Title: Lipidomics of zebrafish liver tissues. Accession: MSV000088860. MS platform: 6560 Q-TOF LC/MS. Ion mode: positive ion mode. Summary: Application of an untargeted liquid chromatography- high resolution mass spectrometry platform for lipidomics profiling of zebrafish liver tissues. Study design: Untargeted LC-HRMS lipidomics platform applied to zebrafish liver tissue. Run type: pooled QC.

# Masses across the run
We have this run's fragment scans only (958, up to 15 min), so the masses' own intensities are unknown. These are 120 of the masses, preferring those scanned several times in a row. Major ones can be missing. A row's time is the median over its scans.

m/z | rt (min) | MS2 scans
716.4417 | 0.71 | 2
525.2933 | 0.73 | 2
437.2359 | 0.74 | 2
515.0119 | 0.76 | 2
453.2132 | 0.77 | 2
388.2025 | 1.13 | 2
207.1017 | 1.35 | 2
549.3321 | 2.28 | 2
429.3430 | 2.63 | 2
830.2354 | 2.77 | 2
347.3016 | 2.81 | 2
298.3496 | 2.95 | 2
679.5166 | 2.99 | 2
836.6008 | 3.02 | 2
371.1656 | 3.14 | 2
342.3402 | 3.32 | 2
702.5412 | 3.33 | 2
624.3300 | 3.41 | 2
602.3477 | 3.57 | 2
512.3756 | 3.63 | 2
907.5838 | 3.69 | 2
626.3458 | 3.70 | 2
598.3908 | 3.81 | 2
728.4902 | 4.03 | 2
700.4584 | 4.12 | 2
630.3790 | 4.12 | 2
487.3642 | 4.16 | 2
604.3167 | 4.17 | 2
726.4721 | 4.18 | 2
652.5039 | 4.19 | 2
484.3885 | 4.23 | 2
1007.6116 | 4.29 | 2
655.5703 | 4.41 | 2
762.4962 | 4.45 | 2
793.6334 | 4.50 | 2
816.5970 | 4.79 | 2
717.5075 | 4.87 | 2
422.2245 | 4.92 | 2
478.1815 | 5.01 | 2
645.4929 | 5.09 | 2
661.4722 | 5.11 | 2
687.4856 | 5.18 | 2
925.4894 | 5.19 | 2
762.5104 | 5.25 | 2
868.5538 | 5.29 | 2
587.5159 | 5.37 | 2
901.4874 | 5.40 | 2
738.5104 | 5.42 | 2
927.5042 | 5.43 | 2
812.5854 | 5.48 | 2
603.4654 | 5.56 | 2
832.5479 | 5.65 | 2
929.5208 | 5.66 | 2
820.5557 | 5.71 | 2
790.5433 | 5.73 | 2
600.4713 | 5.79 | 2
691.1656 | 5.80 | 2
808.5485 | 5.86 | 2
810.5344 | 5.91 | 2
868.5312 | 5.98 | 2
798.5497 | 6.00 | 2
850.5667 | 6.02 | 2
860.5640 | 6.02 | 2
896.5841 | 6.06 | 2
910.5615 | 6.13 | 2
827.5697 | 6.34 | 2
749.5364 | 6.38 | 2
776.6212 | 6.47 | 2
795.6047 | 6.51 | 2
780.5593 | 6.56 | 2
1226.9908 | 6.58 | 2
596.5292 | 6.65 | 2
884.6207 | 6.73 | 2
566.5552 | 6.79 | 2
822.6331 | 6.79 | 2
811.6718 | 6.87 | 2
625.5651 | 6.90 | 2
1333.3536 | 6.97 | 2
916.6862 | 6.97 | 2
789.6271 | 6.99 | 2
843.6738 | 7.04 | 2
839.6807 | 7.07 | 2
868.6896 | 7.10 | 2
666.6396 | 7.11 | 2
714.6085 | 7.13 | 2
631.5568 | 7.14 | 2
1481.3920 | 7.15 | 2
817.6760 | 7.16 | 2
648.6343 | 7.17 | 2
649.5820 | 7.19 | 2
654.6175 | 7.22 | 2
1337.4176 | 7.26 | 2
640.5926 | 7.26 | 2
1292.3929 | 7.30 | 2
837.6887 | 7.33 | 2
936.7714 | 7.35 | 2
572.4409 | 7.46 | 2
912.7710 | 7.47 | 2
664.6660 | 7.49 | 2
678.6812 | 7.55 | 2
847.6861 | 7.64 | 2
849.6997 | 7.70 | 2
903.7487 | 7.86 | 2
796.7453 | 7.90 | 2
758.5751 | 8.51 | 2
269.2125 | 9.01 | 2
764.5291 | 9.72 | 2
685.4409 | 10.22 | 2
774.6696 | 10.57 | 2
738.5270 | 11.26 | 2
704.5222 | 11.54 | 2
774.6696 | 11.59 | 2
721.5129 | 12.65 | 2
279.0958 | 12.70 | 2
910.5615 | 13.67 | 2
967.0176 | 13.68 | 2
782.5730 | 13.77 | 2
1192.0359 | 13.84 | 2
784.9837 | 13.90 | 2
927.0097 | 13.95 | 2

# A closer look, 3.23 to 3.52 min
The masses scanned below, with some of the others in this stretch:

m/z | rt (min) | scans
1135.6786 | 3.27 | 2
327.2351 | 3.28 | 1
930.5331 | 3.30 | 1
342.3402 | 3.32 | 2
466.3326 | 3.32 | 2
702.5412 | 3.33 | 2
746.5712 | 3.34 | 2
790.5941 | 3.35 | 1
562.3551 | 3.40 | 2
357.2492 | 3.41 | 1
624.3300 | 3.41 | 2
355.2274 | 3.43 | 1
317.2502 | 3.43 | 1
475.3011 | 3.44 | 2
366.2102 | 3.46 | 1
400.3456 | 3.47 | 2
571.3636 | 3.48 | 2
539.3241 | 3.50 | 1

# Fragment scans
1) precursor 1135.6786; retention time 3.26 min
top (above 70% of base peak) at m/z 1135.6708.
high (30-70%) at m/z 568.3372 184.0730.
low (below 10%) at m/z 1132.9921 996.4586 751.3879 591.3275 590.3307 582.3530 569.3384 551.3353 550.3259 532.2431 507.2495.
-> Tentative composition C60H101N2O14P2+.

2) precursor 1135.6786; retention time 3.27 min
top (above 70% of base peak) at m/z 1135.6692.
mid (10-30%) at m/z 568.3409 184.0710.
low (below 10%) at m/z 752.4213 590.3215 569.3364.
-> The ion is C60H101N2O14P2+. Another ion of the same compound would help confirm this.

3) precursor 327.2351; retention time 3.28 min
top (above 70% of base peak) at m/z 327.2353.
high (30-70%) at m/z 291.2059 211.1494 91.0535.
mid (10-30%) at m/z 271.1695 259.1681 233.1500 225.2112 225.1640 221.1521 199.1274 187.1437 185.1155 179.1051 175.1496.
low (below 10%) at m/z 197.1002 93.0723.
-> Neutral losses: C4H8 to 271.1695, C5H8 to 259.1681. Small ions: 91.0535 C7H7+. Possible markers: 91.0535 (benzyl or tropylium).

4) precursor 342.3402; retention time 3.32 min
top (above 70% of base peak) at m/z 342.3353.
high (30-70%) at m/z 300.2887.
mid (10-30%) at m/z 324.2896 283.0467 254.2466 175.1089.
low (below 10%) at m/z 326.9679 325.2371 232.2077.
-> Tentative composition C21H44NO2+.
Assigned peaks:
  342.3353: C21H44NO2+ (precursor)
  300.2887: C18H38NO2+ (C3H6 lost)
  254.2466: C16H32NO+ (C5H12O lost)

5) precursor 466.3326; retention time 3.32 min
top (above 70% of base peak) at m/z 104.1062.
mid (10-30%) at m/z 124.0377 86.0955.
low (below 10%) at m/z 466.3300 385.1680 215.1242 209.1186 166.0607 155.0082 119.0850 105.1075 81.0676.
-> A weak lead: LPC O-15:1, C23H48NO6P, [M+H]+.
Assigned peaks:
  466.3300: C23H49NO6P+ (precursor)
  104.1062: C5H14NO+
  86.0955: C5H12N+

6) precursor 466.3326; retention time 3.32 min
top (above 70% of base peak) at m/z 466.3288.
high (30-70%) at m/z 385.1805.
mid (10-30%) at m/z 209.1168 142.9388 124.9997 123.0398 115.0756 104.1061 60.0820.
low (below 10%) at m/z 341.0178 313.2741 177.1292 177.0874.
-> Tentative composition C23H49NO6P+.

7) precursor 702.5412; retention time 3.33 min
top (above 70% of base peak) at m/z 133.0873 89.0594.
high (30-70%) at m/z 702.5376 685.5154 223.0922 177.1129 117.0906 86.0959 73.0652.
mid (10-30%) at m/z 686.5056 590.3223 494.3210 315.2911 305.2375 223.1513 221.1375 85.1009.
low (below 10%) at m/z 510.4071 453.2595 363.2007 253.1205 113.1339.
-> The ion is C35H76NO12+. Likely class: Organooxygen compounds.
Assigned peaks:
  702.5376: C35H76NO12+ (precursor)
  686.5056: C34H72NO12+ (CH4 lost)
  363.2007: C17H31O8+
  253.1205: C17H17O2+
  221.1375: C10H21O5+
  177.1129: C8H17O4+
  117.0906: C6H13O2+
  89.0594: C4H9O2+
  85.1009: C6H13+
  73.0652: C4H9O+

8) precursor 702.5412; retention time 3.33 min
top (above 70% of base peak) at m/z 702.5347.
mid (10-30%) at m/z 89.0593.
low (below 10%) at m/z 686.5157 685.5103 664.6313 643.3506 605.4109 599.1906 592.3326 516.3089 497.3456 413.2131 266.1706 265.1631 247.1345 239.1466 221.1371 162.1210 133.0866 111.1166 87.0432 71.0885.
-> Tentative composition C35H76NO12+.
Assigned peaks:
  702.5347: C35H76NO12+ (precursor)
  685.5103: C35H73O12+ (NH3 lost)
  265.1631: C12H25O6+
  247.1345: C18H17N+•
  221.1371: C10H21O5+
  133.0866: C6H13O3+
  111.1166: C8H15+
  89.0593: C4H9O2+
  87.0432: C4H7O2+

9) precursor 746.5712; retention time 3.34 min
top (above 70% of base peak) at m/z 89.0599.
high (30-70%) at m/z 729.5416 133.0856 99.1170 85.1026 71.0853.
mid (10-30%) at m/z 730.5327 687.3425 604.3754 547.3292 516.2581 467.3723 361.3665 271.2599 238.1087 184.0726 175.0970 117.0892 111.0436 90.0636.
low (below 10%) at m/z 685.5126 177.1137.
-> [M+NH4]+ of C37H76O13; a weak lead is CCCCCCCCCCCCCOCCOCCOCCOCCOCCOCCOCCOCCOCCOCCOCCOCCO or something close to it.
Assigned peaks:
  730.5327: C36H76NO13+ (CH4 lost)
  685.5126: C35H73O12+ (C2H7NO lost)
  547.3292: C24H51O13+
  175.0970: C8H15O4+
  133.0856: C6H13O3+
  111.0436: C6H7O2+
  99.1170: C7H15+
  89.0599: C4H9O2+
  71.0853: C5H11+

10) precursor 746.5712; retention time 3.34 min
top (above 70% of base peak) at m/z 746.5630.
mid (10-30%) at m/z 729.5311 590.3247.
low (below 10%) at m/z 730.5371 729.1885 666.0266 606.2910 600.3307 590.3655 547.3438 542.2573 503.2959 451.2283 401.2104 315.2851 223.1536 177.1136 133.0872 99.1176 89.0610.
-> The ion is C37H80NO13+. This scan alone may not settle the call.

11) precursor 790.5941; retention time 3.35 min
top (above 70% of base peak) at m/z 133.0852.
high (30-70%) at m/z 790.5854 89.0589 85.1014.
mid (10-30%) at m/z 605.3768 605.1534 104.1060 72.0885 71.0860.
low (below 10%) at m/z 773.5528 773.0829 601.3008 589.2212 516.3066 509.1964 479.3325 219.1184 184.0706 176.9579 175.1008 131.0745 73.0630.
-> [M+NH4]+ of C39H80O14; a weak lead is CCCCCCCCCCCCCOCCOCCOCCOCCOCCOCCOCCOCCOCCOCCOCCOCCOCCO or something close to it.
Assigned peaks:
  790.5854: C39H84NO14+ (precursor)
  605.3768: C27H57O14+
  133.0852: C6H13O3+
  89.0589: C4H9O2+
  85.1014: C6H13+
  71.0860: C5H11+

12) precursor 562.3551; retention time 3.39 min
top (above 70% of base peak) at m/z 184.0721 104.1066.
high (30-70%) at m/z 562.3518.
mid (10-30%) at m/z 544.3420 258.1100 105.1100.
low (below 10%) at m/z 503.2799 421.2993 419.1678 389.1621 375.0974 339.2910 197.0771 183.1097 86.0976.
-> Probably PC 20:2, C28H52NO8P, as [M+H]+.
Assigned peaks:
  562.3518: C28H53NO8P+ (precursor)
  544.3420: C28H51NO7P+ (H2O lost)
  339.2910: C21H39O3+
  258.1100: C8H21NO6P+
  184.0721: C5H15NO4P+
  104.1066: C5H14NO+

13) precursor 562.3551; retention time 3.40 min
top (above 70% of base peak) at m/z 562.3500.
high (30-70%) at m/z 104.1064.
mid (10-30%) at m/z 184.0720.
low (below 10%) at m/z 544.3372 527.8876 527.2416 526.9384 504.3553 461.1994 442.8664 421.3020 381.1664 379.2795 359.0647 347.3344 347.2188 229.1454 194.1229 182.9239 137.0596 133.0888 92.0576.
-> Probably PC 20:2, C28H52NO8P, as [M+H]+.
Assigned peaks:
  562.3500: C28H53NO8P+ (precursor)
  544.3372: C28H51NO7P+ (H2O lost)
  381.1664: C16H30O8P+
  184.0720: C5H15NO4P+
  137.0596: C8H9O2+
  104.1064: C5H14NO+

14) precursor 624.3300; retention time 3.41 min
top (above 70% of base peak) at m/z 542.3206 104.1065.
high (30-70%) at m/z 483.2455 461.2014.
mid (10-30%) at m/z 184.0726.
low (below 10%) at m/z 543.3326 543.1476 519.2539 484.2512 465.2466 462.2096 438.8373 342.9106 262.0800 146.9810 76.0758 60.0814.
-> Small ions: 104.1065 C5H14NO+, 60.0814 C3H10N+. Possible markers: 104.1065 (choline).

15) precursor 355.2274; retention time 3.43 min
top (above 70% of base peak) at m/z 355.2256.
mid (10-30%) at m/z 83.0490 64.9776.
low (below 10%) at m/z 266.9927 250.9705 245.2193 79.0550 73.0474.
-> Tentative composition C23H31O3+. This scan alone may not settle the call.

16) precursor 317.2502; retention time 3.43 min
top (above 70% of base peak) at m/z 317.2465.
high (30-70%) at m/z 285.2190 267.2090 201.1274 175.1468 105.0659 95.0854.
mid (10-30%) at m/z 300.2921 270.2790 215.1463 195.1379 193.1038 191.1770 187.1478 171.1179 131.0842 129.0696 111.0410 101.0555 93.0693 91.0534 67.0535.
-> The ion is C21H33O2+.
Assigned peaks:
  317.2465: C21H33O2+ (precursor)
  267.2090: C20H27+
  201.1274: C14H17O+
  195.1379: C12H19O2+
  187.1478: C14H19+
  175.1468: C13H19+
  129.0696: C10H9+
  95.0854: C7H11+
  93.0693: C7H9+
  91.0534: C7H7+
  67.0535: C5H7+

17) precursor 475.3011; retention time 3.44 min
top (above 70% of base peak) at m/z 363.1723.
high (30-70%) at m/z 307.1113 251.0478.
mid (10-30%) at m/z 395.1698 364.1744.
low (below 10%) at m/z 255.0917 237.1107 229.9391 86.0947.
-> C28H44O4P+; most likely C28H43O4P as [M+H]+. No structure assigned.

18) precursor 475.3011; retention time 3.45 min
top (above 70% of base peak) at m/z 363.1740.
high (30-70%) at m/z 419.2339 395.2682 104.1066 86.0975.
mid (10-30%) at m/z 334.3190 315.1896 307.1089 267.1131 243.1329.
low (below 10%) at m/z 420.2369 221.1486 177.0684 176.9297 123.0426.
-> Neutral losses: C4H8 to 419.2339. Small ions: 104.1066 C5H14NO+. Possible markers: 104.1066 (choline).

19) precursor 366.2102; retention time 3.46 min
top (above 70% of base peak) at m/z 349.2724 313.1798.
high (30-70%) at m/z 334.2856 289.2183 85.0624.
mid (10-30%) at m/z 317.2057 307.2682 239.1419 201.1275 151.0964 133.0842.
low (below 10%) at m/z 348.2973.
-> Tentative composition C18H33NNaO3S+. Another ion of the same compound would help confirm this.

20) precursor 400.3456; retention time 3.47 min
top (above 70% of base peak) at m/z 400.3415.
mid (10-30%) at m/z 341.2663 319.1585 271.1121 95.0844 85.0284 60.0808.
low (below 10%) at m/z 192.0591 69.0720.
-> [M+H]+ of CAR 16:0, C23H45NO4 (rule-based lipid annotation). Branching and the place of the chain on the backbone are not determined.
Assigned peaks:
  400.3415: C23H46NO4+ (precursor)
  341.2663: C20H37O4+ (C3H9N lost)
  95.0844: C7H11+
  85.0284: C4H5O2+
  60.0808: C3H10N+

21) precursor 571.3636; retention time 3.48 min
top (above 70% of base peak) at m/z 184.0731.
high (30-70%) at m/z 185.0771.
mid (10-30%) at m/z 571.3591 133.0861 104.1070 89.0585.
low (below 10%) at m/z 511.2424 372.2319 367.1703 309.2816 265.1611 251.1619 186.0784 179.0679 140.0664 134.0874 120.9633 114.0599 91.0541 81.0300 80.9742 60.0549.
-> Small ions: 104.1070 C5H14NO+, 91.0541 C7H7+, 89.0585 C4H9O2+. Possible markers: 104.1070 (choline).

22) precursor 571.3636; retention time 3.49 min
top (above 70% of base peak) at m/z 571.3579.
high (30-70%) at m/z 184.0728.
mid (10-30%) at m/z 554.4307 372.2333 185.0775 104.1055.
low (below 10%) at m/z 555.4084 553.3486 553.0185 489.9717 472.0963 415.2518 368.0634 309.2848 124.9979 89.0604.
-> Tentative composition C30H53NO7P+. What was isolated is the M+1 isotope of that ion.

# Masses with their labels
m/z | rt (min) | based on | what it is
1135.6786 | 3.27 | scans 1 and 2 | tentatively C60H101N2O14P2+
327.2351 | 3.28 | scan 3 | no label
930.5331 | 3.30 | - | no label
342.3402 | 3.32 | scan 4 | tentatively C21H44NO2+
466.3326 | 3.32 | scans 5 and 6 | tentatively LPC O-15:1, C23H48NO6P [M+H]+
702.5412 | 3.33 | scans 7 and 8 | C35H76NO12+
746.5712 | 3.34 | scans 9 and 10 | tentatively CCCCCCCCCCCCCOCCOCCOCCOCCOCCOCCOCCOCCOCCOCCOCCOCCO or an isomer, C37H76O13 [M+NH4]+, usually a lab contaminant
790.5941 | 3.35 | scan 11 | tentatively CCCCCCCCCCCCCOCCOCCOCCOCCOCCOCCOCCOCCOCCOCCOCCOCCOCCO or an isomer, C39H80O14 [M+NH4]+, usually a lab contaminant
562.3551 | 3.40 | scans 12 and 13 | likely PC 20:2, C28H52NO8P [M+H]+
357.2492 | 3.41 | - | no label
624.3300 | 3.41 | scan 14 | no label
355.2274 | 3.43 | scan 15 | tentatively C23H31O3+
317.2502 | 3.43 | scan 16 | C21H33O2+
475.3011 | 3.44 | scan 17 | probably C28H43O4P [M+H]+
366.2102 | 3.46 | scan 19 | tentatively C18H33NNaO3S+
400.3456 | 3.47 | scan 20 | CAR 16:0, C23H45NO4 [M+H]+
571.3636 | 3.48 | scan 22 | perhaps an isotope peak of C30H53NO7P+
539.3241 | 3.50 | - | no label